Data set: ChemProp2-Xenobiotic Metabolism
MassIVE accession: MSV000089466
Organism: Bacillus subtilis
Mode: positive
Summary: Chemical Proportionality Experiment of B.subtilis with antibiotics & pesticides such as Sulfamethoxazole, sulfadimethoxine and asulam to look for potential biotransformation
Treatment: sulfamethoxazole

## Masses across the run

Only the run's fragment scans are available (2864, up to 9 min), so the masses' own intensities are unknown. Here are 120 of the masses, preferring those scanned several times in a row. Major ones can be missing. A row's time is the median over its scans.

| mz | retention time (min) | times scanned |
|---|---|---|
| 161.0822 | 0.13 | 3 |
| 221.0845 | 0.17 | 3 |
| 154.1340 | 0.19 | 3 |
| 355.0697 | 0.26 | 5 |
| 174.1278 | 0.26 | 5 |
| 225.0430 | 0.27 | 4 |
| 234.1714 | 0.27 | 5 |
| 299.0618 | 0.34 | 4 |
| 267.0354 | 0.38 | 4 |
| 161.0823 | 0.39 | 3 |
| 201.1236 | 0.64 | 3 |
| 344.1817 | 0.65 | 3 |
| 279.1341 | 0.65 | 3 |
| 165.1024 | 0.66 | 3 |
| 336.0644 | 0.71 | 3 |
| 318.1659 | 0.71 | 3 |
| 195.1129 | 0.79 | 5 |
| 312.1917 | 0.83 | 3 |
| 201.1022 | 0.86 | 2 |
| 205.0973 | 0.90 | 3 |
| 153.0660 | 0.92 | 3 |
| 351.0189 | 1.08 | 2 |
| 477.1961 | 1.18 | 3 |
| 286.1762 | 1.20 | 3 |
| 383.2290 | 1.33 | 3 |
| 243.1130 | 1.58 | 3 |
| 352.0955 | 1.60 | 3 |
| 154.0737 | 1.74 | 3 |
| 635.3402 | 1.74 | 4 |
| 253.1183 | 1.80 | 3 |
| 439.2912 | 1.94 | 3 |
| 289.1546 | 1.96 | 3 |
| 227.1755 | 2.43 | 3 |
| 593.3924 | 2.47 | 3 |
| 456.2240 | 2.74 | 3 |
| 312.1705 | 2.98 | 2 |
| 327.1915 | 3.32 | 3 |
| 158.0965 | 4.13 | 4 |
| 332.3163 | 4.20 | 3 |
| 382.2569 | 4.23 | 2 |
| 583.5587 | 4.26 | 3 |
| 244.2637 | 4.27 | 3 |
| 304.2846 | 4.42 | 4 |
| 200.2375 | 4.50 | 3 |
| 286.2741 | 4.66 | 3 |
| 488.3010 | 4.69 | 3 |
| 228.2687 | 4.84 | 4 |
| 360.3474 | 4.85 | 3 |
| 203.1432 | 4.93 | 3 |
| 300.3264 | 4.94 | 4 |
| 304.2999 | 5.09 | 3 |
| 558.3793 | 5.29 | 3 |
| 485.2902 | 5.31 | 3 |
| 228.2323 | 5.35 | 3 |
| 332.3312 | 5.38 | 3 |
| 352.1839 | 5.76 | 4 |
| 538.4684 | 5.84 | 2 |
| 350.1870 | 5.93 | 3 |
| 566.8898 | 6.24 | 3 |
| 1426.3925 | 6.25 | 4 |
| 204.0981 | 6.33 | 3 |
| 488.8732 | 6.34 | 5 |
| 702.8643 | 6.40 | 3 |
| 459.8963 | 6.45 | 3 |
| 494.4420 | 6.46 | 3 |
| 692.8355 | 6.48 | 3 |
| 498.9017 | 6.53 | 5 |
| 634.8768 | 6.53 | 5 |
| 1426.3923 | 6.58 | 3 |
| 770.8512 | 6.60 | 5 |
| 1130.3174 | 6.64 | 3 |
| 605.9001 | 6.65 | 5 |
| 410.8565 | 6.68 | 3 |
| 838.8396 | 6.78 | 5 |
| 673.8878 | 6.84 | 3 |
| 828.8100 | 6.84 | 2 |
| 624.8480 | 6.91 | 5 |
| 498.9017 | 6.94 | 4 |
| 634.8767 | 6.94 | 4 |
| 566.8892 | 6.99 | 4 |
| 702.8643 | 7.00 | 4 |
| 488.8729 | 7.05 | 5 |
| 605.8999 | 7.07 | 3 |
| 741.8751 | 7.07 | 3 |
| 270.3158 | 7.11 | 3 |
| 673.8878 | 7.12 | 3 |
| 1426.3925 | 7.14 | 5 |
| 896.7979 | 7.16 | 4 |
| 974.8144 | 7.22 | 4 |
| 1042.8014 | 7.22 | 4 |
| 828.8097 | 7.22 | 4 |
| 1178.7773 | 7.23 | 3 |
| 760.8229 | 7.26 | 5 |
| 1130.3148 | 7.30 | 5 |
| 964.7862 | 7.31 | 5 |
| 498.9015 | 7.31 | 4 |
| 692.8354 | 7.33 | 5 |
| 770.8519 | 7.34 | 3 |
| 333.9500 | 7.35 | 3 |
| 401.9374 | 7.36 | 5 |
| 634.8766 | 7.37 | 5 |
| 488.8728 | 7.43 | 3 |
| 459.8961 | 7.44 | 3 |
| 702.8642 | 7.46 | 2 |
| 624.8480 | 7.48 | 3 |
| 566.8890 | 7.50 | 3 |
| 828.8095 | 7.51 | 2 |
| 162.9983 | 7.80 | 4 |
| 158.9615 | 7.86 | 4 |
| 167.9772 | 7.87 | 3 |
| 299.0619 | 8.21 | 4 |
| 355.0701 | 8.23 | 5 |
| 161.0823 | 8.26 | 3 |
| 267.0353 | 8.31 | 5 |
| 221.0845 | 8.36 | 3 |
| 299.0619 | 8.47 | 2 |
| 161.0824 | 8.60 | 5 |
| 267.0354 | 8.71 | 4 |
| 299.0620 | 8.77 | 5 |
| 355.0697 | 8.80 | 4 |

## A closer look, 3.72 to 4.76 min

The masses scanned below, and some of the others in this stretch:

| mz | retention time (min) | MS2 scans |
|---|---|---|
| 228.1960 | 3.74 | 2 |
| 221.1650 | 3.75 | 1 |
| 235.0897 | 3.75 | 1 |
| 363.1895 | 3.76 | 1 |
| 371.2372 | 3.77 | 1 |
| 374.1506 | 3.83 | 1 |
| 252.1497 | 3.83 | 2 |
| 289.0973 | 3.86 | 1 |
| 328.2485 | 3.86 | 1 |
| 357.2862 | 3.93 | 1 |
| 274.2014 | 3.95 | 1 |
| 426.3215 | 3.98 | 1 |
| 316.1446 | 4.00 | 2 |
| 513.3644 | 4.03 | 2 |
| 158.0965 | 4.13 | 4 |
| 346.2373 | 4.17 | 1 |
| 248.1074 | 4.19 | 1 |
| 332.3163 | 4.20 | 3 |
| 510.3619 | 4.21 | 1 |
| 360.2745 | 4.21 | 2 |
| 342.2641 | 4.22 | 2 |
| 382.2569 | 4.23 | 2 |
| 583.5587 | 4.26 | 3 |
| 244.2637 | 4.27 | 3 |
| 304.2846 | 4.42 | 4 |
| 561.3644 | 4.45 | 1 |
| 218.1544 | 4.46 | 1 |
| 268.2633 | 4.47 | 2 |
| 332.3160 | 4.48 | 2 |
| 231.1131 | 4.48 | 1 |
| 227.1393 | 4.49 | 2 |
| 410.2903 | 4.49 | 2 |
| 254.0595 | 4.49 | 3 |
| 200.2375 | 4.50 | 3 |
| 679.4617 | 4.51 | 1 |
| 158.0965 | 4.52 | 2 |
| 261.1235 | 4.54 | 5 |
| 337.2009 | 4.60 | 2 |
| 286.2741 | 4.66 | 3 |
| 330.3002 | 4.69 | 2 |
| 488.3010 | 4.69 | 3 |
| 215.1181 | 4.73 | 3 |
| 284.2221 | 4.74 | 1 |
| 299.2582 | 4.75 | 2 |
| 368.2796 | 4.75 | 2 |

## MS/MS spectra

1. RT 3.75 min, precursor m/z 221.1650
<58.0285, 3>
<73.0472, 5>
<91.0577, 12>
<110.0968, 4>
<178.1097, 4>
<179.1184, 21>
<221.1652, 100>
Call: Likely formula C13H20N2O ([M+H]+, ion C13H21N2O+).
Possible structures for C13H20N2O [M+H]+ (probability):
4-(4-propan-2-yl-1-piperazinyl)phenol, CC(C)N1CCN(c2ccc(O)cc2)CC1: 0.12
something else: 0.88
Annotated peaks:
221.1652: C13H21N2O+ precursor
179.1184: C10H15N2O+
178.1097: C10H14N2O+•
110.0968: C7H12N+
58.0285: C2H4NO+

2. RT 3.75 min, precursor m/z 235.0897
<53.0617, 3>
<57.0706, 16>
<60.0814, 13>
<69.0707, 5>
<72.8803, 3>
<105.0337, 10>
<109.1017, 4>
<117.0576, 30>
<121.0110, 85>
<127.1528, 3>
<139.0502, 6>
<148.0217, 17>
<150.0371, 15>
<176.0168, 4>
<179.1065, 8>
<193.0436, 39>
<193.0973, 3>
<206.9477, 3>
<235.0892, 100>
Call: Candidate ion formulas, none certain: C12H15N2OS+ 0.81. Top candidate: [M+H]+ of C12H14N2OS. Under C12H15N2OS+: fragments: 193.0436 C9H9N2OS+, 176.0168 C9H6NOS+, 150.0371 C8H8NS+, 148.0217 C8H6NS+, 121.0110 C7H5S+, 109.1017 C8H13+, 105.0337 C7H5O+, 69.0707 C5H9+, 60.0814 C3H10N+, 57.0706 C4H9+. Mass differences fit C3H6 to 193.0436.

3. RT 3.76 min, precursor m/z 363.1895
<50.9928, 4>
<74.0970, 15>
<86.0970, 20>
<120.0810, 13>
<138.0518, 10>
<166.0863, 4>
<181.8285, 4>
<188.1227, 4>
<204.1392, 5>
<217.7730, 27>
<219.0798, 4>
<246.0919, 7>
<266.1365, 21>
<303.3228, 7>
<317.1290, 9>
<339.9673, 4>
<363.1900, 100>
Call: Likely formula C17H28N2O5 ([M+Na]+, ion C17H28N2NaO5+).
Annotated peaks:
363.1900: C17H28N2NaO5+ precursor
266.1365: C12H21NNaO4+
204.1392: C13H18NO+
166.0863: C9H12NO2+
120.0810: C8H10N+
86.0970: C5H12N+
74.0970: C4H12N+

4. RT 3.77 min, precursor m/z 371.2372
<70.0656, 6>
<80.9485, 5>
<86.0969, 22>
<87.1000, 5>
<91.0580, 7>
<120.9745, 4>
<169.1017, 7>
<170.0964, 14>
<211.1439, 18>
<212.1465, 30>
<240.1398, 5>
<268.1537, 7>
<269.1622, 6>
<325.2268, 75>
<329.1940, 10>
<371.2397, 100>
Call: Ion formula probably C18H32N3O5+. What was isolated is the M+1 isotope of that ion.

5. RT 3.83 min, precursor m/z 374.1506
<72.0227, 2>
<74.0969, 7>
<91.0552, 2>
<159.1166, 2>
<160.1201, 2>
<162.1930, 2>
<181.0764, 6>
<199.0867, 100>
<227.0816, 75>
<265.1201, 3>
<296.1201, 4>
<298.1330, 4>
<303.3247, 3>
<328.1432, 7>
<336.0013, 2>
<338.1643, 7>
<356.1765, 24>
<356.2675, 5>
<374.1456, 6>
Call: [M+H]+ of C22H19N3O3, probably Cc1nc(C(=O)NC(Cc2ccccc2)C(=O)O)cc2c1[nH]c1ccccc12.
Possible structures for C22H19N3O3 [M+H]+ (probability):
Cc1nc(C(=O)NC(Cc2ccccc2)C(=O)O)cc2c1[nH]c1ccccc12: 0.71
something else: 0.29
Annotated peaks:
227.0816: C13H11N2O2+
199.0867: C12H11N2O+
181.0764: C12H9N2+ (piece *c1cc2c([nH]c3ccccc32)c(C)n1)

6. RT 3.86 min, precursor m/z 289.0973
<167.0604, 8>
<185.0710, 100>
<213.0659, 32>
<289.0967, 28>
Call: [M+H]+ of C18H12N2O2; best candidate, uncertain: Eudistomin y1, O=C(c1ccc(O)cc1)c1nccc2c1[nH]c1ccccc12.
Possible structures for C18H12N2O2 [M+H]+ (probability):
Eudistomin y1, O=C(c1ccc(O)cc1)c1nccc2c1[nH]c1ccccc12: 0.54
something else: 0.46
Annotated peaks:
289.0967: C18H13N2O2+ precursor
213.0659: C12H9N2O2+
185.0710: C11H9N2O+
167.0604: C11H7N2+

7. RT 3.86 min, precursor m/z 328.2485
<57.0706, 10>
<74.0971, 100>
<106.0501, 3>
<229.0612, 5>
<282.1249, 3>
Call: A weak lead: FA 15:1 amide of serine, C18H33NO4, [M+H]+.
Annotated peaks:
74.0971: C4H12N+
57.0706: C4H9+

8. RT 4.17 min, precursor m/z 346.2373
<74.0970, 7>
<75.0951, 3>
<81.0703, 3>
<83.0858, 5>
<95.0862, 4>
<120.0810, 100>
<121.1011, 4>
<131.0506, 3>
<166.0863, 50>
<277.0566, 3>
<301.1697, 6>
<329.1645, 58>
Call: Likely formula C21H31NO3 ([M+H]+, ion C21H32NO3+).
Annotated peaks:
166.0863: C9H12NO2+
121.1011: C9H13+
120.0810: C8H10N+
83.0858: C6H11+
74.0970: C4H12N+

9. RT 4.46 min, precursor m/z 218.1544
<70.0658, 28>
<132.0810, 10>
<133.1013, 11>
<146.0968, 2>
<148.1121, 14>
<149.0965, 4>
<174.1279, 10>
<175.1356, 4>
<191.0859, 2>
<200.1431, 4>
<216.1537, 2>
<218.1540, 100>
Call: Ion formula probably C14H20NO+.
Annotated peaks:
218.1540: C14H20NO+ precursor
200.1431: C14H18N+
175.1356: C12H17N+•
174.1279: C12H16N+
149.0965: C10H13O+
148.1121: C10H14N+
146.0968: C10H12N+
133.1013: C10H13+
132.0810: C9H10N+
70.0658: C4H8N+

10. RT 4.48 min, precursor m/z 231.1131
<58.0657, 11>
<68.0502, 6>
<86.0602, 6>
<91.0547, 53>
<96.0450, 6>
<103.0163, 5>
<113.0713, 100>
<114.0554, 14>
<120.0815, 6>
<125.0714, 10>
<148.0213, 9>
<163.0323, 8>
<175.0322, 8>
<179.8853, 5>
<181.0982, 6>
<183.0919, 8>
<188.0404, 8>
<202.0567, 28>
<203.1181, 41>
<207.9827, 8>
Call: Composition C13H15N2O2+; not identified further.
Annotated peaks:
203.1181: C12H15N2O+
183.0919: C12H11N2+
181.0982: C9H13N2O2+
125.0714: C6H9N2O+
120.0815: C8H10N+
114.0554: C5H8NO2+
113.0713: C5H9N2O+
96.0450: C5H6NO+
91.0547: C7H7+
86.0602: C4H8NO+
68.0502: C4H6N+
58.0657: C3H8N+

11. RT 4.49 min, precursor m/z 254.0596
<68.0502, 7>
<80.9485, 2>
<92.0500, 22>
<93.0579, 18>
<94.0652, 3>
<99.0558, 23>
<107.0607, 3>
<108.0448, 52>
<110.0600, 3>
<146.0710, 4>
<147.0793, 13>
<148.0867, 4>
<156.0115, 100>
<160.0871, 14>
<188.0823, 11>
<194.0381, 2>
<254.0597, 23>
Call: Likely formula C10H11N3O3S ([M+H]+, ion C10H12N3O3S+). Class: Benzene and substituted derivatives.
Annotated peaks:
254.0597: C10H12N3O3S+ precursor
188.0823: C10H10N3O+
160.0871: C9H10N3+
156.0115: C6H6NO2S+
147.0793: C8H9N3+•
108.0448: C6H6NO+
99.0558: C4H7N2O+
93.0579: C6H7N+•
92.0500: C6H6N+
68.0502: C4H6N+

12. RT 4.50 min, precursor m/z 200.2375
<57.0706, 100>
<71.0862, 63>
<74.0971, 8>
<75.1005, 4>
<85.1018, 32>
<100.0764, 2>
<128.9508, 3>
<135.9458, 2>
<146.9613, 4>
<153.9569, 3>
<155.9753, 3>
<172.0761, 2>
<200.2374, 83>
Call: Composition C13H30N+; not identified further. Class: Organonitrogen compounds.
Annotated peaks:
200.2374: C13H30N+ precursor
85.1018: C6H13+
74.0971: C4H12N+
71.0862: C5H11+
57.0706: C4H9+

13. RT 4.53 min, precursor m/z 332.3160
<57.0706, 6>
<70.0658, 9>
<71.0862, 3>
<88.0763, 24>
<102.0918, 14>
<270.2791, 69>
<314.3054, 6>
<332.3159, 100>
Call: Composition C19H42NO3+; not identified further. Class: Organonitrogen compounds.
Annotated peaks:
332.3159: C19H42NO3+ precursor
314.3054: C19H40NO2+
270.2791: C17H36NO+
102.0918: C5H12NO+
88.0763: C4H10NO+
71.0862: C5H11+
70.0658: C4H8N+
57.0706: C4H9+

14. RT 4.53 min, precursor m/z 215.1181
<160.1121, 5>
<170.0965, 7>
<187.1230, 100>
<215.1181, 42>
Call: Composition C13H15N2O+; not identified further.
Annotated peaks:
215.1181: C13H15N2O+ precursor
187.1230: C12H15N2+
170.0965: C12H12N+
160.1121: C11H14N+

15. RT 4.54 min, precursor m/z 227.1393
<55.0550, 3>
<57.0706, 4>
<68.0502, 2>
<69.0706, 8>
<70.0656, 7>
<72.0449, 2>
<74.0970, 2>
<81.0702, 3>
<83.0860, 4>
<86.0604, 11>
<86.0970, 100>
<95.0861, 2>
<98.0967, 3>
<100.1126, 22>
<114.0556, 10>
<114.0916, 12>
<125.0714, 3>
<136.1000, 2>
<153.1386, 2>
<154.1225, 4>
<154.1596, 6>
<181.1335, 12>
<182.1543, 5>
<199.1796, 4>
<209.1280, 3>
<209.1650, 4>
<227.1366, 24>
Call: Likely formula C11H18N2O3 ([M+H]+, ion C11H19N2O3+). Class: Carboxylic acids and derivatives.
Possible structures for C11H18N2O3 [M+H]+ (probability):
cyclo(L-Leu-L-4-Hyp), CC(C)CC1NC(=O)C2CC(O)CN2C1=O: 0.15
CC(C)CC1NC(=O)C2C(O)CCN2C1=O: 0.11
CCC(C)C1NC(=O)C2CC(O)CN2C1=O: 0.06
CCC(C)C1NC(=O)C2C(O)CCN2C1=O: 0.04
CC(C)CC1N=C(O)C2CCC(O)N2C1=O: 0.03
something else: 0.61
Annotated peaks:
181.1335: C10H17N2O+
114.0916: C6H12NO+
114.0556: C5H8NO2+
100.1126: C6H14N+
86.0970: C5H12N+
86.0604: C4H8NO+
70.0656: C4H8N+
69.0706: C5H9+

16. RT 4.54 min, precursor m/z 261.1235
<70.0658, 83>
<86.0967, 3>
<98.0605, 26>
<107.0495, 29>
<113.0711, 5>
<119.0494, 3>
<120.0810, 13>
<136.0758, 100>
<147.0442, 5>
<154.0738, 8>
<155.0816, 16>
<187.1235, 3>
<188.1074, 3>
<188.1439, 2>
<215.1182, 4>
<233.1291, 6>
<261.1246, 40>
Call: [M+H]+, C14H16N2O3, O=C1C(Cc2ccc(O)cc2)N=C(O)C2CCCN12, cyclo(tyrosyl-prolyl) [level 2]. Compound class: Organic acids and derivatives / Carboxylic acids and derivatives.
Annotated peaks:
261.1246: C14H17N2O3+ precursor
233.1291: C13H17N2O2+
188.1074: C12H14NO+
155.0816: C7H11N2O2+ (piece *C1N=C(O)C2CCCN2C1=O)
147.0442: C9H7O2+
136.0758: C8H10NO+ tyrosine immonium
119.0494: C8H7O+
113.0711: C5H9N2O+
107.0495: C7H7O+ hydroxybenzyl
98.0605: C5H8NO+
70.0658: C4H8N+ pyrrolinium (proline/pyrrolidine immonium)

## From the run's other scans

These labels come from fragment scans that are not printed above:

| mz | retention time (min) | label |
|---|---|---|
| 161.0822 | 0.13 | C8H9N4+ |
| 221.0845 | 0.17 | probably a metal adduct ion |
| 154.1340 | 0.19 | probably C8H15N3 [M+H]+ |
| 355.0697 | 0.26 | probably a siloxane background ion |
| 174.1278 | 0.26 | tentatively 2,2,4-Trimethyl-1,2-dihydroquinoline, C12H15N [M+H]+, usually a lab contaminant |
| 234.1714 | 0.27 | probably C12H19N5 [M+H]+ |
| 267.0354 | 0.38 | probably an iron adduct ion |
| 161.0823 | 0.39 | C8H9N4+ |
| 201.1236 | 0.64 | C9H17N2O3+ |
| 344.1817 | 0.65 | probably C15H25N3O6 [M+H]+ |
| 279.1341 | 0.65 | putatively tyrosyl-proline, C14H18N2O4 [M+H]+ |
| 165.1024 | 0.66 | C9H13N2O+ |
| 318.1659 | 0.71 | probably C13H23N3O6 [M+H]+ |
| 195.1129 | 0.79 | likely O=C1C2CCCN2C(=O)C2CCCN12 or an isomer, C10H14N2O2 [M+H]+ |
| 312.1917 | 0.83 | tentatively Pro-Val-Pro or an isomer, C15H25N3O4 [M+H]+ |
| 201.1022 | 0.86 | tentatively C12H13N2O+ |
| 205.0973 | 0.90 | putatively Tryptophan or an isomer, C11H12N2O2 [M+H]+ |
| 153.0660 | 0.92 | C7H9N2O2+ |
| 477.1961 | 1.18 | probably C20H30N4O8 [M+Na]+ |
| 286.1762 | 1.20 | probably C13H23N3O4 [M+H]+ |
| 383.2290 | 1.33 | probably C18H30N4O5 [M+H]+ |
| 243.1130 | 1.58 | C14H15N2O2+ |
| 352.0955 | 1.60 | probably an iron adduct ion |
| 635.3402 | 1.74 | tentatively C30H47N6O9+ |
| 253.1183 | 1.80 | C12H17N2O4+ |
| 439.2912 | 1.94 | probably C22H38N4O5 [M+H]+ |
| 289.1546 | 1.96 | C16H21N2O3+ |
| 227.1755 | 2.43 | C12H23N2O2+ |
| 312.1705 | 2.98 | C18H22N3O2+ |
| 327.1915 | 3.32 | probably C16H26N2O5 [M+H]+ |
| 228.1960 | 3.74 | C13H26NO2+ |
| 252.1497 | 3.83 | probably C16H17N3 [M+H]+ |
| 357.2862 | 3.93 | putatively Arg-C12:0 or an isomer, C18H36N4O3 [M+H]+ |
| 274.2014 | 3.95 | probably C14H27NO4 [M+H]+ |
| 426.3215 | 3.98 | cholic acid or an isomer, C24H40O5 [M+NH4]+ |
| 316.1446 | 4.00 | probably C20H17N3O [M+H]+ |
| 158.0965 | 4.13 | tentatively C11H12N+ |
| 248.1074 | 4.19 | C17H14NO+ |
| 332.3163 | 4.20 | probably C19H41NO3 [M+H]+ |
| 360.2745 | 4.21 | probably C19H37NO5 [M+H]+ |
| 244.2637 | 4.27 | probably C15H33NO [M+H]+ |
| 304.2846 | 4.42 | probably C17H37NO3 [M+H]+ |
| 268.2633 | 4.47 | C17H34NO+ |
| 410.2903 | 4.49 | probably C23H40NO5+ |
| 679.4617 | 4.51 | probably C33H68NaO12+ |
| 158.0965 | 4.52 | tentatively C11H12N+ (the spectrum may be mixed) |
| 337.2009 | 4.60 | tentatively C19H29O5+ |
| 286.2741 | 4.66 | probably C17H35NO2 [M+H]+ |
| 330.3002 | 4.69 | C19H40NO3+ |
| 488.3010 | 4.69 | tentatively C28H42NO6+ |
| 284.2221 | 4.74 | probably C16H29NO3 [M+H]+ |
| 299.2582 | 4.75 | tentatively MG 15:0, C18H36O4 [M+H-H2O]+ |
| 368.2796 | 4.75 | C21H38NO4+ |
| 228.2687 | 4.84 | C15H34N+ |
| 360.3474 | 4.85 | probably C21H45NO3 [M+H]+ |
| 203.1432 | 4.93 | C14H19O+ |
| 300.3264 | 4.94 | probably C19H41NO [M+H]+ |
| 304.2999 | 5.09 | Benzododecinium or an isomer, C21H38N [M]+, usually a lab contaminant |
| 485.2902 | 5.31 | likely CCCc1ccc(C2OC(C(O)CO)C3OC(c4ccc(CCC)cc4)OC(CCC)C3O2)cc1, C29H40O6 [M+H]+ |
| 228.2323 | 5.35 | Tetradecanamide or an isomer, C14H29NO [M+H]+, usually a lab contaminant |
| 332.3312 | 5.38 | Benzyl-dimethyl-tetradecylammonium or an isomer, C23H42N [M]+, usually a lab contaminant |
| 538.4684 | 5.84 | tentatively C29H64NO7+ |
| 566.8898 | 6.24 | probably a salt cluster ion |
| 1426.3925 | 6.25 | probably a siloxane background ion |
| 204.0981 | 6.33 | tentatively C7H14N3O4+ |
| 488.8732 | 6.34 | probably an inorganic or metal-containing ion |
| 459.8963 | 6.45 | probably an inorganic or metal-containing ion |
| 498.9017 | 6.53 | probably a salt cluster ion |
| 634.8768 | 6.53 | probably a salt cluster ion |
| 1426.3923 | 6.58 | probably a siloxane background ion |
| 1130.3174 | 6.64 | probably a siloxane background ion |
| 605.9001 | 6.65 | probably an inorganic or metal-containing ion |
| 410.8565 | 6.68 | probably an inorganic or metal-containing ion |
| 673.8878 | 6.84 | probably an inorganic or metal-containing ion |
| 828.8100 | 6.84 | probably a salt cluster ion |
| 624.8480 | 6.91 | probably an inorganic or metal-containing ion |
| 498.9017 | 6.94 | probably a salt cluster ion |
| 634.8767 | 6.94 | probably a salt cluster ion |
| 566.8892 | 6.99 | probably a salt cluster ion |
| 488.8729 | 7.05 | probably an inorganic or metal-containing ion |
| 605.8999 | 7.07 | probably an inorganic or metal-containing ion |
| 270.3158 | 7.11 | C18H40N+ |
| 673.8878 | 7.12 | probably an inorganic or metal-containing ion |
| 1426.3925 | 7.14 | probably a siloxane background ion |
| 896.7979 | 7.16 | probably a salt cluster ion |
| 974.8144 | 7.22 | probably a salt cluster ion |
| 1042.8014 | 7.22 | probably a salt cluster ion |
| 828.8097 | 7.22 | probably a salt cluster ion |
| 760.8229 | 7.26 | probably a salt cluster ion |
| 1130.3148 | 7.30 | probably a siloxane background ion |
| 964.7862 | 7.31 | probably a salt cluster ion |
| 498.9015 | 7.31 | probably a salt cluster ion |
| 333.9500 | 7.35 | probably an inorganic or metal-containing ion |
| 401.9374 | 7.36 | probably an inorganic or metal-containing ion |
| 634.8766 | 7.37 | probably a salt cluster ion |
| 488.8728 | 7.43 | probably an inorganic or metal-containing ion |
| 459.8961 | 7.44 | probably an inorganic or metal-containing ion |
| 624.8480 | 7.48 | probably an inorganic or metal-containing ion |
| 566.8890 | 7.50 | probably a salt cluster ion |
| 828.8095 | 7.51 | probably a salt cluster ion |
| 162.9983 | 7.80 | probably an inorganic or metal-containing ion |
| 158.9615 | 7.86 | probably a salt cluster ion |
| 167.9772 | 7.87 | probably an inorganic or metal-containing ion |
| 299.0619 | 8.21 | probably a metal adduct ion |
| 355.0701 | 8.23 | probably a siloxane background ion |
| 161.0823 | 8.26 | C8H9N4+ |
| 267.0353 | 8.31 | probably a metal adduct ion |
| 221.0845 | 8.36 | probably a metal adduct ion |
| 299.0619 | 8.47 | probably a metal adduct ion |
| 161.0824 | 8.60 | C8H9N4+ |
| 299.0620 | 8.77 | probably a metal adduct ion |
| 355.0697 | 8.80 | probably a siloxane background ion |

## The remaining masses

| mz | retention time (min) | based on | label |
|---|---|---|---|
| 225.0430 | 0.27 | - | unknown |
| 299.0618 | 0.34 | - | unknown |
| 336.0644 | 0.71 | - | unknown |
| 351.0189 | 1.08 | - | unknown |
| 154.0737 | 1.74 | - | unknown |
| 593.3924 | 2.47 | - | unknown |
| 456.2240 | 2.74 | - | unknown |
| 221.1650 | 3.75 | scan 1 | probably C13H20N2O [M+H]+ |
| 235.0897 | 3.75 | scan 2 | unknown |
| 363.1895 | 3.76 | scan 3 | probably C17H28N2O5 [M+Na]+ |
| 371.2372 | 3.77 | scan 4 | perhaps an isotope peak of C18H32N3O5+ |
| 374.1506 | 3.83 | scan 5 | likely Cc1nc(C(=O)NC(Cc2ccccc2)C(=O)O)cc2c1[nH]c1ccccc12, C22H19N3O3 [M+H]+ |
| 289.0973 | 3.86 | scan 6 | tentatively Eudistomin y1, C18H12N2O2 [M+H]+ |
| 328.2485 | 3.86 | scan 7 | tentatively FA 15:1 amide of serine, C18H33NO4 [M+H]+ |
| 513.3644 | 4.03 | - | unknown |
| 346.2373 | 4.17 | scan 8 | probably C21H31NO3 [M+H]+ |
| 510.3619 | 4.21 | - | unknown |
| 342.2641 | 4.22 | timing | probably [M+H-H2O]+ of the molecule that gives 360.2745 (C19H37NO5) |
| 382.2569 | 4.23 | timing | probably [M+Na]+ of the molecule that gives 360.2745 (C19H37NO5) |
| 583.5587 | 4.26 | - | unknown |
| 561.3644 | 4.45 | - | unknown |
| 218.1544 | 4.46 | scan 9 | tentatively C14H20NO+ |
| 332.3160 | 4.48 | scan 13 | C19H42NO3+ |
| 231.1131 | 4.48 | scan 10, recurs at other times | C13H15N2O2+ (perhaps background, or a peak's tail) |
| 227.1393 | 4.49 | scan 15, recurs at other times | probably C11H18N2O3 [M+H]+ (perhaps background, or a peak's tail) |
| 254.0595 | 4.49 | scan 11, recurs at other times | probably C10H11N3O3S [M+H]+ (perhaps background, or a peak's tail) |
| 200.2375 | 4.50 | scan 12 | C13H30N+ |
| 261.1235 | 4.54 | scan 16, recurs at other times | putatively cyclo(tyrosyl-prolyl), C14H16N2O3 [M+H]+ (perhaps background, or a peak's tail) |
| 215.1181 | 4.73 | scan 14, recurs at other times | C13H15N2O+ (perhaps background, or a peak's tail) |
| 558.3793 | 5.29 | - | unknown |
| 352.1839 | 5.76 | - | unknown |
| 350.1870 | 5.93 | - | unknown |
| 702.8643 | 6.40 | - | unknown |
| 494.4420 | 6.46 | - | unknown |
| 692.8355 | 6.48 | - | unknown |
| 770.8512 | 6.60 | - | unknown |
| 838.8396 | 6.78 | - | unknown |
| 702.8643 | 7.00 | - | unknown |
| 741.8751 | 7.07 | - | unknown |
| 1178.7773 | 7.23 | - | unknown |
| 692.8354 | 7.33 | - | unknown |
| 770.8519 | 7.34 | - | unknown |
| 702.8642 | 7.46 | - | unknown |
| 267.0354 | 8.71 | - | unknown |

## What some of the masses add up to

- At 4.21 min, 3 masses probably come from one molecule, C19H37NO5: 360.2745 [M+H]+, 382.2569 [M+Na]+ and 342.2641 [M+H-H2O]+.